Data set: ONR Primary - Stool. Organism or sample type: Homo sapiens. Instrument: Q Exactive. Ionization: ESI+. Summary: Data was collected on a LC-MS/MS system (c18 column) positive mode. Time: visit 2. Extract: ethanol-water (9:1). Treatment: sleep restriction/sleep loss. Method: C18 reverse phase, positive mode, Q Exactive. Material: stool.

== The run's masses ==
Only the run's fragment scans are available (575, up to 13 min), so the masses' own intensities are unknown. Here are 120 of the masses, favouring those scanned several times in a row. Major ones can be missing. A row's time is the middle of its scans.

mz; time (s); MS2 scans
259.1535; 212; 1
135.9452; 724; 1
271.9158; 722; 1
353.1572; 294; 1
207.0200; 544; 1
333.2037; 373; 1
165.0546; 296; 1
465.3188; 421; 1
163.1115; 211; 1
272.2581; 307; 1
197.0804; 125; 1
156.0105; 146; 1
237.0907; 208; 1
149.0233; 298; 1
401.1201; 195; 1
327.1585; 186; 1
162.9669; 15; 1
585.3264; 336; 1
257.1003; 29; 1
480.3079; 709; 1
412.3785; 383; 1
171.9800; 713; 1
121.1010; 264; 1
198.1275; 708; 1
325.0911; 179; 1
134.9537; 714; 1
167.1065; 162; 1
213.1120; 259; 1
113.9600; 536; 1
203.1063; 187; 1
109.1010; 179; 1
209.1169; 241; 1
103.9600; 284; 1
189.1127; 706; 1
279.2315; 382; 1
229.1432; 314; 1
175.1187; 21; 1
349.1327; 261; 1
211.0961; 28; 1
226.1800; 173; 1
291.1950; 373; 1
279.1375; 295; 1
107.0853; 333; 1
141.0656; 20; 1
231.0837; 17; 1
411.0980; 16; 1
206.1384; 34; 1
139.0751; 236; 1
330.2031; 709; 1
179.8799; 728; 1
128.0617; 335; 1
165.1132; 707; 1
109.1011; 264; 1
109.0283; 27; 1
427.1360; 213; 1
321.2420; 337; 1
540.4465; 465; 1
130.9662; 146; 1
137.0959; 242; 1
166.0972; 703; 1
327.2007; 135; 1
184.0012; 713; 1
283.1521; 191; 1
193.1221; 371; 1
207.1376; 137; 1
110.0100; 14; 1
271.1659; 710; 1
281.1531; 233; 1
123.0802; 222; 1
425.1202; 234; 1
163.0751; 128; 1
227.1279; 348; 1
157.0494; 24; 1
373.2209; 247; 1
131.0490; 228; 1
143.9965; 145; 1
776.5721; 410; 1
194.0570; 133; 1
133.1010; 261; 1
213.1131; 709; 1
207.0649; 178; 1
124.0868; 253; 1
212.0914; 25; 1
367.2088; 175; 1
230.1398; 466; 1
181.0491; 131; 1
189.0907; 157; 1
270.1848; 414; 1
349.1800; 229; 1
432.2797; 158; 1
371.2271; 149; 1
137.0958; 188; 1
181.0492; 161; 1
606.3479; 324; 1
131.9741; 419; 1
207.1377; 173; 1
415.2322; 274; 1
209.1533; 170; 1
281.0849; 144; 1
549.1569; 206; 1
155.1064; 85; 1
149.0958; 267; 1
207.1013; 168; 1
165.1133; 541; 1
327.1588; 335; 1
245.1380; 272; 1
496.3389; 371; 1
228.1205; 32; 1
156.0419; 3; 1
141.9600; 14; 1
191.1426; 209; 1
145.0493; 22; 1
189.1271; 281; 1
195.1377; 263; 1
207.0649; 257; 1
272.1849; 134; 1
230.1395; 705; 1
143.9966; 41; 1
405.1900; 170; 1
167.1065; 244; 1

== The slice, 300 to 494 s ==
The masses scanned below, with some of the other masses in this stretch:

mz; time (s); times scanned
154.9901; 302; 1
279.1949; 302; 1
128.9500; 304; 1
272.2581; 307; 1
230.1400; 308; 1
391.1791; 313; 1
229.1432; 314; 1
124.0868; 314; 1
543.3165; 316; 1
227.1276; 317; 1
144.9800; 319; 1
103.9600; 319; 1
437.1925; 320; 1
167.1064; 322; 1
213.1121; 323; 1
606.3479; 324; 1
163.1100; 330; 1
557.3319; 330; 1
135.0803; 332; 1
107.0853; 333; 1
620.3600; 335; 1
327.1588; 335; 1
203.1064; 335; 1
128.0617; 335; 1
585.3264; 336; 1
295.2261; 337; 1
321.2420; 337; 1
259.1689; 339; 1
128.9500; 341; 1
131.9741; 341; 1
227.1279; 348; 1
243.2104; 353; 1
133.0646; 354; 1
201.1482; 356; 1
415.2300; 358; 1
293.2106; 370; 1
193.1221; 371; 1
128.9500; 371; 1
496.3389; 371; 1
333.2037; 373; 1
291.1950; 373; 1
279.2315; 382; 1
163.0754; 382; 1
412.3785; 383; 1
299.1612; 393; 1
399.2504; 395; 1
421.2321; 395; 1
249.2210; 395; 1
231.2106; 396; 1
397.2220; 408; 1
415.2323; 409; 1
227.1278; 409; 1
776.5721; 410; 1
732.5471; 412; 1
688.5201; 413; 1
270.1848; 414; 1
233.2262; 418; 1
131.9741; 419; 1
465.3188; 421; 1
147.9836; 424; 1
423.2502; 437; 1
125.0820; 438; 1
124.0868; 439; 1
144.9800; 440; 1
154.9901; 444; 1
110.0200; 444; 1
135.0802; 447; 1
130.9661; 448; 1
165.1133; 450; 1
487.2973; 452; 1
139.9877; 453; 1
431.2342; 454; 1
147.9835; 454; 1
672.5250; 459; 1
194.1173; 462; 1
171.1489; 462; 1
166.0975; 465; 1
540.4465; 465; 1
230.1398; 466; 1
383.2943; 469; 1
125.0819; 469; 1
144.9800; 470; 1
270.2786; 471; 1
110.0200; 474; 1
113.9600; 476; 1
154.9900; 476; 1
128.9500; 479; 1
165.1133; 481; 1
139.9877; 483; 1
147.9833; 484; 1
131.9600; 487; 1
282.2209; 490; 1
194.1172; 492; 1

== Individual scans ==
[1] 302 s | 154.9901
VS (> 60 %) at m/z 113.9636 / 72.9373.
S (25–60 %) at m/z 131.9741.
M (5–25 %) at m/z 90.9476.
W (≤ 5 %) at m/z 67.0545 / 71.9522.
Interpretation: Likely inorganic or metal-containing ion. (p = 0.80)

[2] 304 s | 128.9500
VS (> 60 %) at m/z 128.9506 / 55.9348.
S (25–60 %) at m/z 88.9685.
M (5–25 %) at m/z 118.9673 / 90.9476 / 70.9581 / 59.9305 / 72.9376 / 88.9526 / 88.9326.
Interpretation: Likely inorganic or metal-containing ion. (p = 0.80)

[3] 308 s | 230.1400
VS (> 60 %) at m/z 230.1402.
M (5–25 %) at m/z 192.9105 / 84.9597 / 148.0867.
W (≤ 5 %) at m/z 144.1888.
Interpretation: Ion formula probably C12H16N5+. This scan alone may not settle the call.

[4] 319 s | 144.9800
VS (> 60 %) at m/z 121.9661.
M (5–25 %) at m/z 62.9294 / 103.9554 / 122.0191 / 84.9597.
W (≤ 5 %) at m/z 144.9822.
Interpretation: Likely inorganic or metal-containing ion. (p = 0.80)

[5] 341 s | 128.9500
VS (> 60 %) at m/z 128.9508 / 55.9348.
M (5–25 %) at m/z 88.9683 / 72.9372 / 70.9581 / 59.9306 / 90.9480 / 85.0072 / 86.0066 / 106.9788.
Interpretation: Likely inorganic or metal-containing ion. (p = 0.80)

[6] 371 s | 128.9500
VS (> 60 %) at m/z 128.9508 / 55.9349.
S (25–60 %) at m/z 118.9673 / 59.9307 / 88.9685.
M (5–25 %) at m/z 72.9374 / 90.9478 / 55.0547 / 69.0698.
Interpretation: Likely inorganic or metal-containing ion. (p = 0.80)

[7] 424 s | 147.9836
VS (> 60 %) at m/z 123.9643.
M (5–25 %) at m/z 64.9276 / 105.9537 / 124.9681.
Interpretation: Likely inorganic or metal-containing ion. (p = 0.80)

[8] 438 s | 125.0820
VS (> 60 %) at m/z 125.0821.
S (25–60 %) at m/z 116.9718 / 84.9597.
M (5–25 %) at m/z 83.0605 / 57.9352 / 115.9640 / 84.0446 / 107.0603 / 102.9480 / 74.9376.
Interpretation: Ion formula probably C5H9N4+.

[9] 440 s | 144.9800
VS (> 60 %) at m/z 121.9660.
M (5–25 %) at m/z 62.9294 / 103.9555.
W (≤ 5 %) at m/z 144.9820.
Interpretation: Likely inorganic or metal-containing ion. This scan alone may not settle the call. (p = 0.78)

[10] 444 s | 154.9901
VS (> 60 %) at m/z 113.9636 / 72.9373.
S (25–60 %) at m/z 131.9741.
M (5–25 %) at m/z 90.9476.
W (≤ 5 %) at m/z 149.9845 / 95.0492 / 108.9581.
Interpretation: Likely inorganic or metal-containing ion. (p = 0.80)

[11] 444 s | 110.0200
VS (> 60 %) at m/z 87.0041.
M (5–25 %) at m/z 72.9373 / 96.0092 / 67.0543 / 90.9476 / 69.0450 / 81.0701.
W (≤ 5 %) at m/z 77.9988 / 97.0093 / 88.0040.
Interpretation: Not annotated.

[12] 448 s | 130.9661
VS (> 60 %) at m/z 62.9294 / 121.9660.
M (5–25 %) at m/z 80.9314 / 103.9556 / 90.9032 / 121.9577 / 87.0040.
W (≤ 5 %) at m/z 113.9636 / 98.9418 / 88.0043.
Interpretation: Likely inorganic or metal-containing ion. (p = 0.80)

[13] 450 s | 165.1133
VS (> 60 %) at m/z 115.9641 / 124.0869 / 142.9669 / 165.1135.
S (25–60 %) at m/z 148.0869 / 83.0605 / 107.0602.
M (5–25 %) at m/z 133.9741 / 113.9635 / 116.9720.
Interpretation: Ion formula probably C8H13N4+.

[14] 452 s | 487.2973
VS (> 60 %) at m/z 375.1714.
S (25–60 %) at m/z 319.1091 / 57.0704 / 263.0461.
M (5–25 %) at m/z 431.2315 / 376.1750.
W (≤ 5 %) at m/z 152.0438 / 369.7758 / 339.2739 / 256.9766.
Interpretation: [M+H]+ of C29H43O4P; best candidate, uncertain: CC(C)(C)c1cc2c(c(C(C)(C)C)c1)OP(=O)(O)Oc1c(cc(C(C)(C)C)cc1C(C)(C)C)C2. (p = 0.52).
Chance of each structure for C29H43O4P [M+H]+:
CC(C)(C)c1cc2c(c(C(C)(C)C)c1)OP(=O)(O)Oc1c(cc(C(C)(C)C)cc1C(C)(C)C)C2 0.52
CC(C)(C)c1ccc2c(C(C)(C)C)c1Cc1c(C(C)(C)C)ccc(c1C(C)(C)C)OP(=O)(O)O2 0.04
COP1(=O)Oc2c(cc(C(C)(C)C)cc2C(C)(C)C)-c2cc(C(C)(C)C)cc(C(C)(C)C)c2O1 0.04
CC(C)(C)c1cc2c(c(C(C)(C)C)c1)Cc1c(cc(C(C)(C)C)cc1C(C)(C)C)OP(=O)(O)O2 0.04
none of these 0.36
Fragment ions:
57.0704: C4H9+
263.0461: C13H12O4P+
319.1091: C17H20O4P+
375.1714: C21H28O4P+

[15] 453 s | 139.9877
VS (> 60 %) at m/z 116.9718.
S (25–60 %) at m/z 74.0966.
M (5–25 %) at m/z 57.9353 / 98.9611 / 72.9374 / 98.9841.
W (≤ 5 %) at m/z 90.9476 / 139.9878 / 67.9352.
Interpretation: Likely inorganic or metal-containing ion. (p = 0.80)

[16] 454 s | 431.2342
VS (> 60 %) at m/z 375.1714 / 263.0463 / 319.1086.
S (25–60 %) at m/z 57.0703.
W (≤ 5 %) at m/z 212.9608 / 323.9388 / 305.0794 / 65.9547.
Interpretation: C25H36O4P+; most likely C25H35O4P as [M+H]+. No structure assigned. (p = 0.73). Likely class: Organic phosphoric acids and derivatives.
Fragment ions:
57.0703: C4H9+
263.0463: C13H12O4P+
319.1086: C17H20O4P+
375.1714: C21H28O4P+ loss of C4H8

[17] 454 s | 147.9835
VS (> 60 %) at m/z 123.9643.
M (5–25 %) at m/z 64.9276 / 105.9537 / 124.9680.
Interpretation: Likely inorganic or metal-containing ion. (p = 0.80)

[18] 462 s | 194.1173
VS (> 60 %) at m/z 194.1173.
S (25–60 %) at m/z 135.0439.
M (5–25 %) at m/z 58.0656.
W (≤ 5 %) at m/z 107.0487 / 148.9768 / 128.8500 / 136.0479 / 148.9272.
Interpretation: C11H16NO2+; most likely C11H16NO2 as [M]+. No structure assigned. (p = 0.88).
Chance of each structure for C11H16NO2 [M]+:
(4-carboxyphenyl)methyl-trimethylazanium, C[N+](C)(C)Cc1ccc(C(=O)O)cc1 0.53
(3-carboxyphenyl)methyl-trimethylazanium, C[N+](C)(C)Cc1cccc(C(=O)O)c1 0.06
none of these 0.41
Fragment ions:
58.0656: C3H8N+
107.0487: C7H7O+ loss of C4H9NO
135.0439: C8H7O2+ loss of C3H9N
194.1173: C11H16NO2+ (precursor)

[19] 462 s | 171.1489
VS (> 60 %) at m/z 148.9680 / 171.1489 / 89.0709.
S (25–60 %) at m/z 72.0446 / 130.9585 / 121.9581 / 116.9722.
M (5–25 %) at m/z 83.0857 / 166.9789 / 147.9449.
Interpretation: C9H19N2O+; most likely C9H18N2O as [M+H]+. No structure assigned.

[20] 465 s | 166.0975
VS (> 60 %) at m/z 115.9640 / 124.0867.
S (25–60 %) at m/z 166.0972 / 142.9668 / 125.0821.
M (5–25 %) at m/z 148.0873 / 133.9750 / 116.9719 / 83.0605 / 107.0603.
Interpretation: Ion formula probably C8H12N3O+.

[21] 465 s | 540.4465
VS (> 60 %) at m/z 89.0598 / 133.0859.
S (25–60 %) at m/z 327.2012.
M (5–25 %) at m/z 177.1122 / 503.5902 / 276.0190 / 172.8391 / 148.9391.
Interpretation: [M+NH4]+ of C28H58O8; a weak lead is CCCCCCCCCCCCCCOCCOCCOCCOCCOCCOCCOCCO or something close to it. (p = 0.60).
Fragment ions:
327.2012: C14H31O8+

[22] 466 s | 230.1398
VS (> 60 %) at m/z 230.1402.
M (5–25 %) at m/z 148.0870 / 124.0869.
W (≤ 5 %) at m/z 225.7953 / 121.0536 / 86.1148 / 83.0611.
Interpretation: Ion formula probably C12H16N5+. This scan alone may not settle the call. (p = 0.89).
Fragment ions:
83.0611: C4H7N2+
124.0869: C6H10N3+
148.0870: C8H10N3+ loss of C4H6N2
230.1402: C12H16N5+ (precursor)

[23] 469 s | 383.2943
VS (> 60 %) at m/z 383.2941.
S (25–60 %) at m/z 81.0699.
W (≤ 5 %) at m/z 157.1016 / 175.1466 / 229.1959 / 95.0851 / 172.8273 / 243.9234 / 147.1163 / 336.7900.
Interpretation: The ion is C26H39O2+. (p = 0.97). Likely class: Steroids and steroid derivatives.
Fragment ions:
81.0699: C6H9+
95.0851: C7H11+
147.1163: C11H15+
157.1016: C12H13+
383.2941: C26H39O2+ (precursor)

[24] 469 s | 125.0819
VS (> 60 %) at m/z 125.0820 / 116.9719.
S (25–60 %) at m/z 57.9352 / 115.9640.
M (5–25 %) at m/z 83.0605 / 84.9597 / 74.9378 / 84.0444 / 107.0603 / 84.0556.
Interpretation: Ion formula probably C5H9N4+.

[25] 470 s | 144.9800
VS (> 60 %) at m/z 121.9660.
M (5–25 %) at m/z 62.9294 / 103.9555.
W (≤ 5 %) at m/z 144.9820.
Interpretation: Likely inorganic or metal-containing ion. This scan alone may not settle the call. (p = 0.78)

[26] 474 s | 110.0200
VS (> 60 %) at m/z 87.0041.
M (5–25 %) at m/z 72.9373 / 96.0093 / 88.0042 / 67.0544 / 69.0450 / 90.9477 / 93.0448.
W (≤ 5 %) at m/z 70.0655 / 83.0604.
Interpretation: Unassigned.

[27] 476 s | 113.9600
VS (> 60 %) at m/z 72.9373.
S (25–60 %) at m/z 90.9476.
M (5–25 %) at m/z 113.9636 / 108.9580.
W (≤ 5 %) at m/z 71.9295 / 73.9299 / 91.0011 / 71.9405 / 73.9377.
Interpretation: Likely inorganic or metal-containing ion. (p = 0.80)

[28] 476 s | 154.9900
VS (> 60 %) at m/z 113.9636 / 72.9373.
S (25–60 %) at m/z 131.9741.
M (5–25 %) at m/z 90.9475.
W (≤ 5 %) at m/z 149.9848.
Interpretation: Likely inorganic or metal-containing ion. (p = 0.80)

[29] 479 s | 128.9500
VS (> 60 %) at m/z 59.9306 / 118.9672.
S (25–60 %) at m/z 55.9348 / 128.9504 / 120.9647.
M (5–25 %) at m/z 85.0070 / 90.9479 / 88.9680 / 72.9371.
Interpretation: Likely inorganic or metal-containing ion. (p = 0.80)

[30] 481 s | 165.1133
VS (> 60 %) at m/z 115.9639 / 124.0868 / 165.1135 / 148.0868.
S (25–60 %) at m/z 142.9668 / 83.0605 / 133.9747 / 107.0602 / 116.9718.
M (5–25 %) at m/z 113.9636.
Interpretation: Ion formula probably C8H13N4+. (p = 0.80).
Fragment ions:
83.0605: C4H7N2+ loss of C4H6N2
107.0602: C6H7N2+ loss of C2H6N2
124.0868: C6H10N3+ loss of C2H3N
148.0868: C8H10N3+ loss of NH3
165.1135: C8H13N4+ (precursor)

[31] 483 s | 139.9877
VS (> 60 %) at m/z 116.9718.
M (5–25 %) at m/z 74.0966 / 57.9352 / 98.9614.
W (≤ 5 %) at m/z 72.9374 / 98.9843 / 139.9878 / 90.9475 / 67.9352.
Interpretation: Likely inorganic or metal-containing ion. (p = 0.80)

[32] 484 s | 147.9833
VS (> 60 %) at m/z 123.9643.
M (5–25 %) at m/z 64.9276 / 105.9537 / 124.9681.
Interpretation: Likely inorganic or metal-containing ion. (p = 0.80)

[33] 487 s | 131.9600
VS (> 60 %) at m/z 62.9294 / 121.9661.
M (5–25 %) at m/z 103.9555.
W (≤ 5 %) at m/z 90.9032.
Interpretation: Likely inorganic or metal-containing ion. (p = 0.80)

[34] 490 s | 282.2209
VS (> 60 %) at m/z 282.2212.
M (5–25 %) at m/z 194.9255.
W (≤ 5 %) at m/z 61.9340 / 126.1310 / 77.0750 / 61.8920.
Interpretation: Ion formula probably C20H28N+.

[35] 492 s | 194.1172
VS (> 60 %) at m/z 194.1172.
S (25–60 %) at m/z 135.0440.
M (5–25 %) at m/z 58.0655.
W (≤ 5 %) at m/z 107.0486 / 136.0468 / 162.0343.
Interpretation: C11H16NO2+; most likely C11H16NO2 as [M]+. No structure assigned. (p = 0.88).
Chance of each structure for C11H16NO2 [M]+:
(4-carboxyphenyl)methyl-trimethylazanium, C[N+](C)(C)Cc1ccc(C(=O)O)cc1 0.54
(3-carboxyphenyl)methyl-trimethylazanium, C[N+](C)(C)Cc1cccc(C(=O)O)c1 0.06
none of these 0.40
Fragment ions:
58.0655: C3H8N+
107.0486: C7H7O+ loss of C4H9NO
135.0440: C8H7O2+ loss of C3H9N
194.1172: C11H16NO2+ (precursor)

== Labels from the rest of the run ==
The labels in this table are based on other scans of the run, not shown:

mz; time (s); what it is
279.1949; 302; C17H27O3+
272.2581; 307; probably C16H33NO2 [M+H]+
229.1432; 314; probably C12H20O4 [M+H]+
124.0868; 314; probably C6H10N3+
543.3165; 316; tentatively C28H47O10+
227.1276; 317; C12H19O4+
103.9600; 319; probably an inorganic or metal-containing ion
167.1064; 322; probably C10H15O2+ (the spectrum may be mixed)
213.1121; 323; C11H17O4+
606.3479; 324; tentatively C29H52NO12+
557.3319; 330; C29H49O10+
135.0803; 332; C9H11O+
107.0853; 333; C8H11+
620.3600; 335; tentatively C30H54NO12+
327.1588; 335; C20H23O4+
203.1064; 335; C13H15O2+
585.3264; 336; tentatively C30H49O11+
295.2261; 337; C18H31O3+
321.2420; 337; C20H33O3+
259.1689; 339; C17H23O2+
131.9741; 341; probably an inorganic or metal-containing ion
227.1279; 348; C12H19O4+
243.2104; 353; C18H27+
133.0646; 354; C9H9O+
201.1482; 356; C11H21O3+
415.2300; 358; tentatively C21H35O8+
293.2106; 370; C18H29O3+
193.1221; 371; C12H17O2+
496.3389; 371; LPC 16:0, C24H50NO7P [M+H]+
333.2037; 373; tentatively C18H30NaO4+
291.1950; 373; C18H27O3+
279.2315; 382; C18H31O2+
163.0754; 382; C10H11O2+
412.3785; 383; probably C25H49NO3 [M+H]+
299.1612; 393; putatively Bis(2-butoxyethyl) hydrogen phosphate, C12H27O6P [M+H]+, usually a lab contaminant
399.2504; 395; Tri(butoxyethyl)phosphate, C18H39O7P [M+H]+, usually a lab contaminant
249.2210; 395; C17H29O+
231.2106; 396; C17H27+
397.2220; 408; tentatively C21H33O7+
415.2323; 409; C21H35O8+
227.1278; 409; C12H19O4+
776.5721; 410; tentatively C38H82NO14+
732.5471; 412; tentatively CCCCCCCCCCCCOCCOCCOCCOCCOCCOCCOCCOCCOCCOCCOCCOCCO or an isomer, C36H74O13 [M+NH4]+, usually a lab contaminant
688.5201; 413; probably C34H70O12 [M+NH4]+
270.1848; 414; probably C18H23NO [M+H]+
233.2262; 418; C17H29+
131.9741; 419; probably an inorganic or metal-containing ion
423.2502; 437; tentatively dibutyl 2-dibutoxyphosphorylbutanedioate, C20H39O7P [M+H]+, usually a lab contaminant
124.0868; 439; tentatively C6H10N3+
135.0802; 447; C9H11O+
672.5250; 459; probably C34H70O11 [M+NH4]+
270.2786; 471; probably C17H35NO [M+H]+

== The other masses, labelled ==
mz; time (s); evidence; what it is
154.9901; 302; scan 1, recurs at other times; probably an inorganic or metal-containing ion (perhaps background, or a peak's tail)
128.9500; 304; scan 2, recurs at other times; probably an inorganic or metal-containing ion (perhaps background, or a peak's tail)
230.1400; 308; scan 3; tentatively C12H16N5+
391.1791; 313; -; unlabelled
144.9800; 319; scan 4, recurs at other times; probably an inorganic or metal-containing ion (perhaps background, or a peak's tail)
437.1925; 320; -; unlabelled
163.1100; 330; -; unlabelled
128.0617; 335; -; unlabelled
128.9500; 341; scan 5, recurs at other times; probably an inorganic or metal-containing ion (perhaps background, or a peak's tail)
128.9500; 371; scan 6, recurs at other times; probably an inorganic or metal-containing ion (perhaps background, or a peak's tail)
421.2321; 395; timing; probably [M+Na]+ of the molecule that gives 399.2504 (Tri(butoxyethyl)phosphate), usually a lab contaminant
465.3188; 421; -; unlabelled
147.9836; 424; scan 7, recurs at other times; probably an inorganic or metal-containing ion (perhaps background, or a peak's tail)
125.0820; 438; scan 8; tentatively C5H9N4+
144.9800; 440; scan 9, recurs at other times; probably an inorganic or metal-containing ion (perhaps background, or a peak's tail)
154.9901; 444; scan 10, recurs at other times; probably an inorganic or metal-containing ion (perhaps background, or a peak's tail)
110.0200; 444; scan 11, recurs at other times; unlabelled (perhaps background, or a peak's tail)
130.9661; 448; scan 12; probably an inorganic or metal-containing ion
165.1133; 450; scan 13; tentatively C8H13N4+
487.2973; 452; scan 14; tentatively CC(C)(C)c1cc2c(c(C(C)(C)C)c1)OP(=O)(O)Oc1c(cc(C(C)(C)C)cc1C(C)(C)C)C2, C29H43O4P [M+H]+, usually a lab contaminant
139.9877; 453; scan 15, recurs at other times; probably an inorganic or metal-containing ion (perhaps background, or a peak's tail)
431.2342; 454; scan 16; probably C25H35O4P [M+H]+
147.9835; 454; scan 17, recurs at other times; probably an inorganic or metal-containing ion (perhaps background, or a peak's tail)
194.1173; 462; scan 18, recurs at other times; probably C11H16NO2 [M]+ (perhaps background, or a peak's tail)
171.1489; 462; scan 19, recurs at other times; probably C9H18N2O [M+H]+ (perhaps background, or a peak's tail)
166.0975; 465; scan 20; tentatively C8H12N3O+
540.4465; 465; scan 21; tentatively CCCCCCCCCCCCCCOCCOCCOCCOCCOCCOCCOCCO or an isomer, C28H58O8 [M+NH4]+, usually a lab contaminant
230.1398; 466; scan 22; tentatively C12H16N5+
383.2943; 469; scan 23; C26H39O2+
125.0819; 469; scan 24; tentatively C5H9N4+
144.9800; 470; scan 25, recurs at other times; probably an inorganic or metal-containing ion (perhaps background, or a peak's tail)
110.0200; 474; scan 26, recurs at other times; unlabelled (perhaps background, or a peak's tail)
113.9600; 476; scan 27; probably an inorganic or metal-containing ion
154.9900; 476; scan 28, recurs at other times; probably an inorganic or metal-containing ion (perhaps background, or a peak's tail)
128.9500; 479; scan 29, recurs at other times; probably an inorganic or metal-containing ion (perhaps background, or a peak's tail)
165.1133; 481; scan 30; tentatively C8H13N4+
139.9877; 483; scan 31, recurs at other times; probably an inorganic or metal-containing ion (perhaps background, or a peak's tail)
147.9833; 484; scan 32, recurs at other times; probably an inorganic or metal-containing ion (perhaps background, or a peak's tail)
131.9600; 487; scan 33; probably an inorganic or metal-containing ion
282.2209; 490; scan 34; tentatively C20H28N+
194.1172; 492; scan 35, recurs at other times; probably C11H16NO2 [M]+ (perhaps background, or a peak's tail)

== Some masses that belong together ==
- At 395 s, 2 masses probably come from one molecule, Tri(butoxyethyl)phosphate (C18H39O7P), usually a lab contaminant: 399.2504 [M+H]+ and 421.2321 [M+Na]+.